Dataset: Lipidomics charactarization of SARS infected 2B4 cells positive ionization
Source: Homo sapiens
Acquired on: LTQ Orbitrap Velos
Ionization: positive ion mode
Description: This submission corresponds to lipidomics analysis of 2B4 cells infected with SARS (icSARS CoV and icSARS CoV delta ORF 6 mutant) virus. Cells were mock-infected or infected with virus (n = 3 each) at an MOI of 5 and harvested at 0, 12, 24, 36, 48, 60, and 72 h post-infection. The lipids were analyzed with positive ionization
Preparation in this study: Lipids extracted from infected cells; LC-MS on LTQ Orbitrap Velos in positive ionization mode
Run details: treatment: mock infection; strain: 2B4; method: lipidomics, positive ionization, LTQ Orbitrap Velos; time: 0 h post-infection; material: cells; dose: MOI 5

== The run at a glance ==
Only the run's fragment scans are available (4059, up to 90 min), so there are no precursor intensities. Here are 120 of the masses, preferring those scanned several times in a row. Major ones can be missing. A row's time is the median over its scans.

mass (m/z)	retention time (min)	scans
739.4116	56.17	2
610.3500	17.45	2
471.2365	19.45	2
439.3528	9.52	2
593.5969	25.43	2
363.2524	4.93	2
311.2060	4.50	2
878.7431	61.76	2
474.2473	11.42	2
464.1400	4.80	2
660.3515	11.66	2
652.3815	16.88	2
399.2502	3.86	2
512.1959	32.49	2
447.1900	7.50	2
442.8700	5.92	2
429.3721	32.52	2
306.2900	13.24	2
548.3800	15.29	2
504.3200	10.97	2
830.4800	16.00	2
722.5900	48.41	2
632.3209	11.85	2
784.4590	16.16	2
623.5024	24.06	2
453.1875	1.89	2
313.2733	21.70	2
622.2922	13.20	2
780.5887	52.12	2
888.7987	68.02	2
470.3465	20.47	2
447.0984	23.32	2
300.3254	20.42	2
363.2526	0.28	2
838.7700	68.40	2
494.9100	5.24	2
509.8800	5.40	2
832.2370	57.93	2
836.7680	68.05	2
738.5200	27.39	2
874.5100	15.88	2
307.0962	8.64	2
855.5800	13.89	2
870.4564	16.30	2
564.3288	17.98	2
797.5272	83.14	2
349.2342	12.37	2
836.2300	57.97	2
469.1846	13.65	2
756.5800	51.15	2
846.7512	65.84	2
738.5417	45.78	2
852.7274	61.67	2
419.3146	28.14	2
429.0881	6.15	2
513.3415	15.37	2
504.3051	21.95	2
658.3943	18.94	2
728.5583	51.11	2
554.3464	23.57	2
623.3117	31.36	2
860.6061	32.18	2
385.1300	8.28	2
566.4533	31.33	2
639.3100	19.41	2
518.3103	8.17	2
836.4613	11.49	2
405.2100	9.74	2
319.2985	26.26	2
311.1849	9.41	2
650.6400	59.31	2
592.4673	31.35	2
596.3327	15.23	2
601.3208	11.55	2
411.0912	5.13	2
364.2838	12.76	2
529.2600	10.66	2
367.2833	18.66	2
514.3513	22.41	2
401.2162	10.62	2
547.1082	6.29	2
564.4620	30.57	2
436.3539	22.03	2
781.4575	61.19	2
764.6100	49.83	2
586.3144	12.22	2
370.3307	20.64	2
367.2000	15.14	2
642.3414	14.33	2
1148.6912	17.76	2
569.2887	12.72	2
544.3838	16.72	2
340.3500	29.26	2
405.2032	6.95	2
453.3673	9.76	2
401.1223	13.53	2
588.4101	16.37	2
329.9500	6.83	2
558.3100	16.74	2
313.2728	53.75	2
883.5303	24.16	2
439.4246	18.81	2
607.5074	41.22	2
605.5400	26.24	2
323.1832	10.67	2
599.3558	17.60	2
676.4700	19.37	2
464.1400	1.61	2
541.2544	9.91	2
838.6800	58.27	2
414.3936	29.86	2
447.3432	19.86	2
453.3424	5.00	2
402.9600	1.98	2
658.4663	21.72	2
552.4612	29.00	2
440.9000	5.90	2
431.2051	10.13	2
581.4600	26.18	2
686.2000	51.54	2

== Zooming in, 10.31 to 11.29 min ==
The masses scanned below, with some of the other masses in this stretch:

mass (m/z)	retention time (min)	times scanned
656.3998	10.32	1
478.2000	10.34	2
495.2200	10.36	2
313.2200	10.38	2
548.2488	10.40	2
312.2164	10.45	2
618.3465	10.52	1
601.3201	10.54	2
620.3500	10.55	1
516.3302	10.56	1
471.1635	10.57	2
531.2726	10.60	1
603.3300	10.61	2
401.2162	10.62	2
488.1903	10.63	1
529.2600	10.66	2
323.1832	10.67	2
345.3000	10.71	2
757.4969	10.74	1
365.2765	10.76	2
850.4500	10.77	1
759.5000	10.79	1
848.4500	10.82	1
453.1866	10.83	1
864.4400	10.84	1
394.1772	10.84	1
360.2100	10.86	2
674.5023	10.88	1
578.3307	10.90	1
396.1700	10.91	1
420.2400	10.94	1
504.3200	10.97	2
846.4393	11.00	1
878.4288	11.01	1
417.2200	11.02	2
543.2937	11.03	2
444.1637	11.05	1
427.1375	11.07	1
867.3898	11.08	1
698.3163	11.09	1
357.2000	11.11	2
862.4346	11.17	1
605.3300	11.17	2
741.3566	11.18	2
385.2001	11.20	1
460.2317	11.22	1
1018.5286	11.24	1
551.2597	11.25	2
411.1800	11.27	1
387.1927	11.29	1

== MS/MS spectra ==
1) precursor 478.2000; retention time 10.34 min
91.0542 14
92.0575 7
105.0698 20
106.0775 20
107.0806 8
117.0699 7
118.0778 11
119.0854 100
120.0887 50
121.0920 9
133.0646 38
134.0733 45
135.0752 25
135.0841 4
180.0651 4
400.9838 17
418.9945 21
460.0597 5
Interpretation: Low-mass fragments fit 119.0854 C9H11+, 117.0699 C9H9+, 105.0698 C8H9+, 91.0542 C7H7+. No confident formula. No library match.

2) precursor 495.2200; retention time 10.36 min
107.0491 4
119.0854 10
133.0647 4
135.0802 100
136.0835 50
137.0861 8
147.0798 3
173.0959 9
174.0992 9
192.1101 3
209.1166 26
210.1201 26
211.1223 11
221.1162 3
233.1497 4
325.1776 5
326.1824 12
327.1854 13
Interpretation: Low-mass fragments fit 135.0802 C9H11O+, 119.0854 C9H11+. No confident formula. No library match.

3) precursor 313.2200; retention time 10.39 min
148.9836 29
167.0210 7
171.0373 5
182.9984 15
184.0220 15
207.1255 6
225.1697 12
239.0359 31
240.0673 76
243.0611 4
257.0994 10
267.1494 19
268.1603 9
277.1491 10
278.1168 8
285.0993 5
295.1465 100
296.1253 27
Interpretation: Ion formula probably C17H30NO4+. What was isolated is the M+1 isotope of that ion.

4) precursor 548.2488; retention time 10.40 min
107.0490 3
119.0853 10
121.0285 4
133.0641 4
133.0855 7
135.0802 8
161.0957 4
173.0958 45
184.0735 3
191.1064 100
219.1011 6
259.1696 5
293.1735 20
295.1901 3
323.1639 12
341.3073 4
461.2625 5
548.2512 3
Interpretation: Low-mass fragments fit 135.0802 C9H11O+, 133.0855 C6H13O3+, 119.0853 C9H11+. No confident formula. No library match.

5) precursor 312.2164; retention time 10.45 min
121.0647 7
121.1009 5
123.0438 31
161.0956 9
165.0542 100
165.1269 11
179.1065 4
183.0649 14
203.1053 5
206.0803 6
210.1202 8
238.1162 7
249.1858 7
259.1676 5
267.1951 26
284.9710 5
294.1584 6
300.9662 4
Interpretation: C17H30NO4+; most likely C17H26O4 as [M+NH4]+. No structure assigned.
Peak assignments: 121.0647 C8H9O+ | 121.1009 C9H13+ | 123.0438 C7H7O2+ | 161.0956 C11H13O+ | 165.0542 C9H9O3+ | 165.1269 C11H17O+ | 179.1065 C11H15O2+ | 183.0649 C9H11O4+ | 267.1951 C16H27O3+ loss of CH3NO

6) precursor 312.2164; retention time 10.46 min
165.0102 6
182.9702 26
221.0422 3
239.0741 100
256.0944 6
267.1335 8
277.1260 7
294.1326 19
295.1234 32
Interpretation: The ion is C17H30NO4+. This scan alone may not settle the call. Some main peaks are unassigned, so the spectrum may be mixed.

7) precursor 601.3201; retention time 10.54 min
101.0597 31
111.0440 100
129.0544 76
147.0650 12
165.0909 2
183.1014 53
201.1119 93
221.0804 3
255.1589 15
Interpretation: [M+H]+ of C30H48O12; probably (AA-BD)3 cyclic, O=C1CCCCC(=O)OCCCCOC(=O)CCCCC(=O)OCCCCOC(=O)CCCCC(=O)OCCCCO1 or a near isomer. Likely class: Carboxylic acids and derivatives.
Peak assignments: 101.0597 C5H9O2+ | 111.0440 C6H7O2+ | 129.0544 C6H9O3+ | 147.0650 C6H11O4+ | 183.1014 C10H15O3+ | 201.1119 C10H17O4+ | 255.1589 C14H23O4+
Chance of each structure for C30H48O12 [M+H]+: 0.40 (AA-BD)3 cyclic, O=C1CCCCC(=O)OCCCCOC(=O)CCCCC(=O)OCCCCOC(=O)CCCCC(=O)OCCCCO1 | 0.60 something else

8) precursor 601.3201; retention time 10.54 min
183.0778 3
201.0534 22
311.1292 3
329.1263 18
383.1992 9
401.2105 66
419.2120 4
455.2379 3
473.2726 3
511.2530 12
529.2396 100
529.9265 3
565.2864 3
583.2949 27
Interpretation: The ion is C30H49O12+. This scan alone may not settle the call. Some main peaks are unassigned, so the spectrum may be mixed.

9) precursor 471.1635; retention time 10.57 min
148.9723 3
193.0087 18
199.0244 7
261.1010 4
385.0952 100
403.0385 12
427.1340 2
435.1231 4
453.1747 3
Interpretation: Ion formula probably C25H27O9+. Another ion of the same compound would help confirm this.

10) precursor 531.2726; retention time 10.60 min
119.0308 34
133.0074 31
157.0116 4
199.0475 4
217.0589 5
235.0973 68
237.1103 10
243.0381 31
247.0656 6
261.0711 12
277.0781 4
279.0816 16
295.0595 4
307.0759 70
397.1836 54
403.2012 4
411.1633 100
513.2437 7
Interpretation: Ion formula probably C33H39O6+. Another ion of the same compound would help confirm this. Some main peaks are unassigned, so the spectrum may be mixed.

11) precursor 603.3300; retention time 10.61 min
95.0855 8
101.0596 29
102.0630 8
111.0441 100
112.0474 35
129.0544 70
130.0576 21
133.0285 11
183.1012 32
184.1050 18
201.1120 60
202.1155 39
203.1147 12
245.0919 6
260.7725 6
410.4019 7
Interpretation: Low-mass fragments fit 129.0544 C6H9O3+, 111.0441 C6H7O2+, 101.0596 C5H9O2+, 95.0855 C7H11+. No confident formula. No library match.

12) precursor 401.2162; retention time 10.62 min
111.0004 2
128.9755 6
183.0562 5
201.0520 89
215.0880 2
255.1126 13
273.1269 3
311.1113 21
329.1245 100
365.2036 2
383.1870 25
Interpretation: The ion is C20H33O8+. This scan alone may not settle the call. Some main peaks are unassigned, so the spectrum may be mixed.

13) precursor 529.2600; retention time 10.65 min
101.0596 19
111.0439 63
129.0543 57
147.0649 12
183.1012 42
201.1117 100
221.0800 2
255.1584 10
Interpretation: Candidate ion formulas, none certain: C24H42NaO11+, score 0.69. The first would be C24H42O11 as [M+Na]+. Under C24H42NaO11+: peaks explained: 255.1584 C14H23O4+, 201.1117 C10H17O4+, 183.1012 C10H15O3+, 147.0649 C6H11O4+, 129.0543 C6H9O3+, 111.0439 C6H7O2+, 101.0596 C5H9O2+. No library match.

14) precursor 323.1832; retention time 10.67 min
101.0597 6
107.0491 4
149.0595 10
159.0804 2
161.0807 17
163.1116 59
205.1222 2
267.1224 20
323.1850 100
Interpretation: Ion formula probably C18H27O5+.
Peak assignments: 101.0597 C5H9O2+ | 107.0491 C7H7O+ | 149.0595 C9H9O2+ | 161.0807 C7H13O4+ | 163.1116 C11H15O+ | 267.1224 C14H19O5+ loss of C4H8 | 323.1850 C18H27O5+ precursor
Chance of each structure for C18H26O5 [M+H]+: 0.14 CC(C)(C)c1cc(CCC(=O)OCC2(CO)COC2)ccc1O (in silico) | 0.86 something else

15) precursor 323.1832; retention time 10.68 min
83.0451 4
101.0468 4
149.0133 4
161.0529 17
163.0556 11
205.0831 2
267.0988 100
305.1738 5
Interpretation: Ion formula probably C18H27O5+. This scan alone may not settle the call. Some main peaks are unassigned, so the spectrum may be mixed.

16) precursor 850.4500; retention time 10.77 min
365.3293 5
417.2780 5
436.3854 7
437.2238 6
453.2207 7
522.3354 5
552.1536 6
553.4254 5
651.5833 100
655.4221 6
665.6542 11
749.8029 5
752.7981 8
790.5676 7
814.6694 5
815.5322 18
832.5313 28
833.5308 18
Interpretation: Ion formula probably C42H69NNaO15+. This scan alone may not settle the call. Some main peaks are unassigned, so the spectrum may be mixed.

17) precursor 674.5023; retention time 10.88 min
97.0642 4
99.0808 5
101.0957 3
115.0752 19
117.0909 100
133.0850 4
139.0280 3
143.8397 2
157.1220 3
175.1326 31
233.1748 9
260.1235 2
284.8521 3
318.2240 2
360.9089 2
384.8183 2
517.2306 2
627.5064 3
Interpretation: Tentatively PPG (11), CC(O)COC(C)COC(C)COC(C)COC(C)COC(C)COC(C)COC(C)COC(C)COC(C)COC(C)CO (C33H68O12, [M+NH4]+).
Peak assignments: 99.0808 C6H11O+ | 115.0752 C6H11O2+ | 117.0909 C6H13O2+ | 175.1326 C9H19O3+ | 233.1748 C12H25O4+
Chance of each structure for C33H68O12 [M+NH4]+: 0.70 PPG (11), CC(O)COC(C)COC(C)COC(C)COC(C)COC(C)COC(C)COC(C)COC(C)COC(C)COC(C)CO | 0.30 something else

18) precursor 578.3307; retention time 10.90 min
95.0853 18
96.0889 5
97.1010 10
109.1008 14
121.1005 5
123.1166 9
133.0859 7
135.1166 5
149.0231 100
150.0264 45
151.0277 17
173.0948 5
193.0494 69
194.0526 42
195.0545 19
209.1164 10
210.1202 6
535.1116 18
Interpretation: Low-mass fragments fit 135.1166 C10H15+, 133.0859 C6H13O3+, 123.1166 C9H15+, 121.1005 C9H13+, 109.1008 C8H13+, 97.1010 C7H13+, 95.0853 C7H11+. No confident formula. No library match.

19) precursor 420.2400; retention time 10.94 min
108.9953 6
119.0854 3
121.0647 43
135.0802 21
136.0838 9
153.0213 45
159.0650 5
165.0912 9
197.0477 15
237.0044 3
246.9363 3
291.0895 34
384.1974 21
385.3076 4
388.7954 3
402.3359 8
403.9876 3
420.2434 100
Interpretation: Low-mass fragments fit 165.0912 C10H13O2+, 159.0650 C7H11O4+, 135.0802 C9H11O+, 121.0647 C8H9O+, 119.0854 C9H11+. Candidate ion formulas, none certain: C20H38NO6S+, score 0.38. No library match.

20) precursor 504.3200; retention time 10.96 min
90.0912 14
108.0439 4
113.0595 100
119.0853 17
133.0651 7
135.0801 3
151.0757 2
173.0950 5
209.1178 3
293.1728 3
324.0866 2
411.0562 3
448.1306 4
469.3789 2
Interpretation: Low-mass fragments fit 119.0853 C9H11+, 113.0595 C6H9O2+, 90.0912 C4H12NO+. Candidate ion formulas, none certain: C31H42N3O3+, score 0.08. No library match.

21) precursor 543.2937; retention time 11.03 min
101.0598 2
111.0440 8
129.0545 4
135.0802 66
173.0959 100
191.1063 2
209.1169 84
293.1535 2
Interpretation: Ion formula probably C31H43O8+.
Peak assignments: 111.0440 C6H7O2+ | 129.0545 C6H9O3+ | 135.0802 C9H11O+ | 173.0959 C12H13O+ | 209.1169 C12H17O3+

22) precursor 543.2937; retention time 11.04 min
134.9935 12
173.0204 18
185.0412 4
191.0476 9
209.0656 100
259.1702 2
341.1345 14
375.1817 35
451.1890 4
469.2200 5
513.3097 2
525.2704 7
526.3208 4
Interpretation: Ion formula probably C31H43O8+. This scan alone may not settle the call.
Peak assignments: 209.0656 C7H13O7+ | 469.2200 C27H33O7+ loss of C4H10O

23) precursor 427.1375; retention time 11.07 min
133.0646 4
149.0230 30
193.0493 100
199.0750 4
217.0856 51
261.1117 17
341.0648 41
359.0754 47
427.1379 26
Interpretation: Ion formula probably C23H23O8+.
Peak assignments: 149.0230 C8H5O3+ | 193.0493 C10H9O4+ | 217.0856 C13H13O3+ | 261.1117 C15H17O4+ | 341.0648 C18H13O7+ loss of C5H10O | 359.0754 C18H15O8+ loss of C5H8 | 427.1379 C23H23O8+ precursor

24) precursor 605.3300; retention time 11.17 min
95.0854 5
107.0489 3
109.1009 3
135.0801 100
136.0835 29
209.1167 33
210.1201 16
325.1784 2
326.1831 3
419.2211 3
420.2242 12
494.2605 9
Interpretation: Ion formula probably C36H46NO7+. What was isolated is the M+1 isotope of that ion.

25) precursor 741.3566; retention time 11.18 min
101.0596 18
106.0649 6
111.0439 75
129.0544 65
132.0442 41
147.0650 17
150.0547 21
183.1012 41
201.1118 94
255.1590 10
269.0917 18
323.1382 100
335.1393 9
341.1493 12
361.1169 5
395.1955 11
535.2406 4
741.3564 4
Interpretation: Low-mass fragments fit 147.0650 C6H11O4+, 129.0544 C6H9O3+, 111.0439 C6H7O2+, 106.0649 C7H8N+, 101.0596 C5H9O2+. Candidate ion formulas, none certain: C39H53N2O12+, score 0.15. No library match.

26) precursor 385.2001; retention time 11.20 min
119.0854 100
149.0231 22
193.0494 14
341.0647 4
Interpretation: Ion formula probably C23H29O5+.
Peak assignments: 119.0854 C9H11+ | 149.0231 C8H5O3+ | 193.0494 C10H9O4+

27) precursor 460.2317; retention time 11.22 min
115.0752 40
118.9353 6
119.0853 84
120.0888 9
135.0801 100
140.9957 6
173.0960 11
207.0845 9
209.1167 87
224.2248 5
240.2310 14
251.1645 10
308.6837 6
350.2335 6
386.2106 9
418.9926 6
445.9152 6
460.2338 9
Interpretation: Low-mass fragments fit 135.0801 C9H11O+, 119.0853 C9H11+, 115.0752 C6H11O2+. No confident formula. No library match.

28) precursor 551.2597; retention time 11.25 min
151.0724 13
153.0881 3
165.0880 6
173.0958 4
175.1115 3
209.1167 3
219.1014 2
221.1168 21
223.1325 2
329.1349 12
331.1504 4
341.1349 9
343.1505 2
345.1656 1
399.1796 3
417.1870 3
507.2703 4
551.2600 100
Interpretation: Ion formula probably C30H40NaO8+. This scan alone may not settle the call.
Peak assignments: 151.0724 C7H12NaO2+ | 153.0881 C7H14NaO2+ | 165.0880 C8H14NaO2+ | 173.0958 C12H13O+ | 175.1115 C12H15O+ | 209.1167 C12H17O3+ | 219.1014 C13H15O3+ | 221.1168 C13H17O3+ | 223.1325 C13H19O3+ | 329.1349 C17H22NaO5+ | 331.1504 C17H24NaO5+ | 341.1349 C18H22NaO5+ | 343.1505 C18H24NaO5+ | 345.1656 C18H26NaO5+ | 399.1796 C23H27O6+ | 417.1870 C21H30NaO7+ | 507.2703 C29H40NaO6+ loss of CO2 | 551.2600 C30H40NaO8+ precursor

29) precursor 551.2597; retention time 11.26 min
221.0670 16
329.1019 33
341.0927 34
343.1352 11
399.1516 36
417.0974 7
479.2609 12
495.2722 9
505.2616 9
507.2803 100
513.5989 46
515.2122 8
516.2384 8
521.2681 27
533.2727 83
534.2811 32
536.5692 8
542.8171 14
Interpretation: Ion formula probably C30H40NaO8+. This scan alone may not settle the call. Some main peaks are unassigned, so the spectrum may be mixed.

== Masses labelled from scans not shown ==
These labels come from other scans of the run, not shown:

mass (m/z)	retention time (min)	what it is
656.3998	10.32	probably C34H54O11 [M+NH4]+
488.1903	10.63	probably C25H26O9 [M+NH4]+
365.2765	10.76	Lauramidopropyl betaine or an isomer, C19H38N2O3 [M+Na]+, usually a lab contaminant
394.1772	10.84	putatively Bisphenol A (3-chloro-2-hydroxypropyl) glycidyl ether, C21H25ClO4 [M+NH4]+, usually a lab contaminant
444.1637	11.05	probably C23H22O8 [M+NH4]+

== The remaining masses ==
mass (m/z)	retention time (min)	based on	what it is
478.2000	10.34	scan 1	not assigned
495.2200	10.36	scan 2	not assigned
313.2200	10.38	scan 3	perhaps an isotope peak of C17H30NO4+
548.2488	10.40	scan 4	not assigned
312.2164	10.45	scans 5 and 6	probably C17H26O4 [M+NH4]+
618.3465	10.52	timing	probably [M+NH4]+ of the molecule that gives 601.3201 (likely (AA-BD)3 cyclic or an isomer), usually a lab contaminant
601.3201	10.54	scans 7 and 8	likely (AA-BD)3 cyclic or an isomer, C30H48O12 [M+H]+, usually a lab contaminant
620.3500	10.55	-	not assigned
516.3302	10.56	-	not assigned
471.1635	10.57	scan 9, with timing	probably [M+H]+ of the molecule that gives 488.1903 (C25H26O9)
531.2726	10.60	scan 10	tentatively C33H39O6+ (the spectrum may be mixed)
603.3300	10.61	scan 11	not assigned
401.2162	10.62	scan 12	probably C20H33O8+ (the spectrum may be mixed)
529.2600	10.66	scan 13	not assigned
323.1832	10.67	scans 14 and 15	tentatively C18H27O5+
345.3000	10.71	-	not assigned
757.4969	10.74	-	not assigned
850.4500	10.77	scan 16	tentatively C42H69NNaO15+ (the spectrum may be mixed)
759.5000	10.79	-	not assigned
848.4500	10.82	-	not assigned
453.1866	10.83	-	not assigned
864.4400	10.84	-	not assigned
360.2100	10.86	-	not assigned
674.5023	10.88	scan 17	tentatively PPG (11), C33H68O12 [M+NH4]+, usually a lab contaminant
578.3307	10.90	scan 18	not assigned
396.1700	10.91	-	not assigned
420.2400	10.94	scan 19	not assigned
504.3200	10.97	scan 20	not assigned
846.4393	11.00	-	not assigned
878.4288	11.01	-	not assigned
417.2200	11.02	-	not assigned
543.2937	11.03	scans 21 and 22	tentatively C31H43O8+
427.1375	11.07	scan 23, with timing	probably [M+H]+ of the molecule that gives 444.1637 (C23H22O8)
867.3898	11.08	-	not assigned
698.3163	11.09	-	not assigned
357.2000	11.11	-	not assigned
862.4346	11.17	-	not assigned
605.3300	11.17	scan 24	perhaps an isotope peak of C36H46NO7+
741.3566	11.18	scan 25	not assigned
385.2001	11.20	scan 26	tentatively C23H29O5+
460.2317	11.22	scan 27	not assigned
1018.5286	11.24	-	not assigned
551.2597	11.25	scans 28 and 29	tentatively C30H40NaO8+
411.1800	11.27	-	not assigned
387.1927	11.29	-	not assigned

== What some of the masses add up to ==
- At 10.54 min, 2 masses probably come from one molecule, likely (AA-BD)3 cyclic or an isomer (C30H48O12), usually a lab contaminant: 601.3201 [M+H]+ and 618.3465 [M+NH4]+.
- At 10.63 min, 2 masses probably come from one molecule, C25H26O9: 488.1903 [M+NH4]+ and 471.1635 [M+H]+.
- At 11.05 min, 2 masses probably come from one molecule, C23H22O8: 444.1637 [M+NH4]+ and 427.1375 [M+H]+.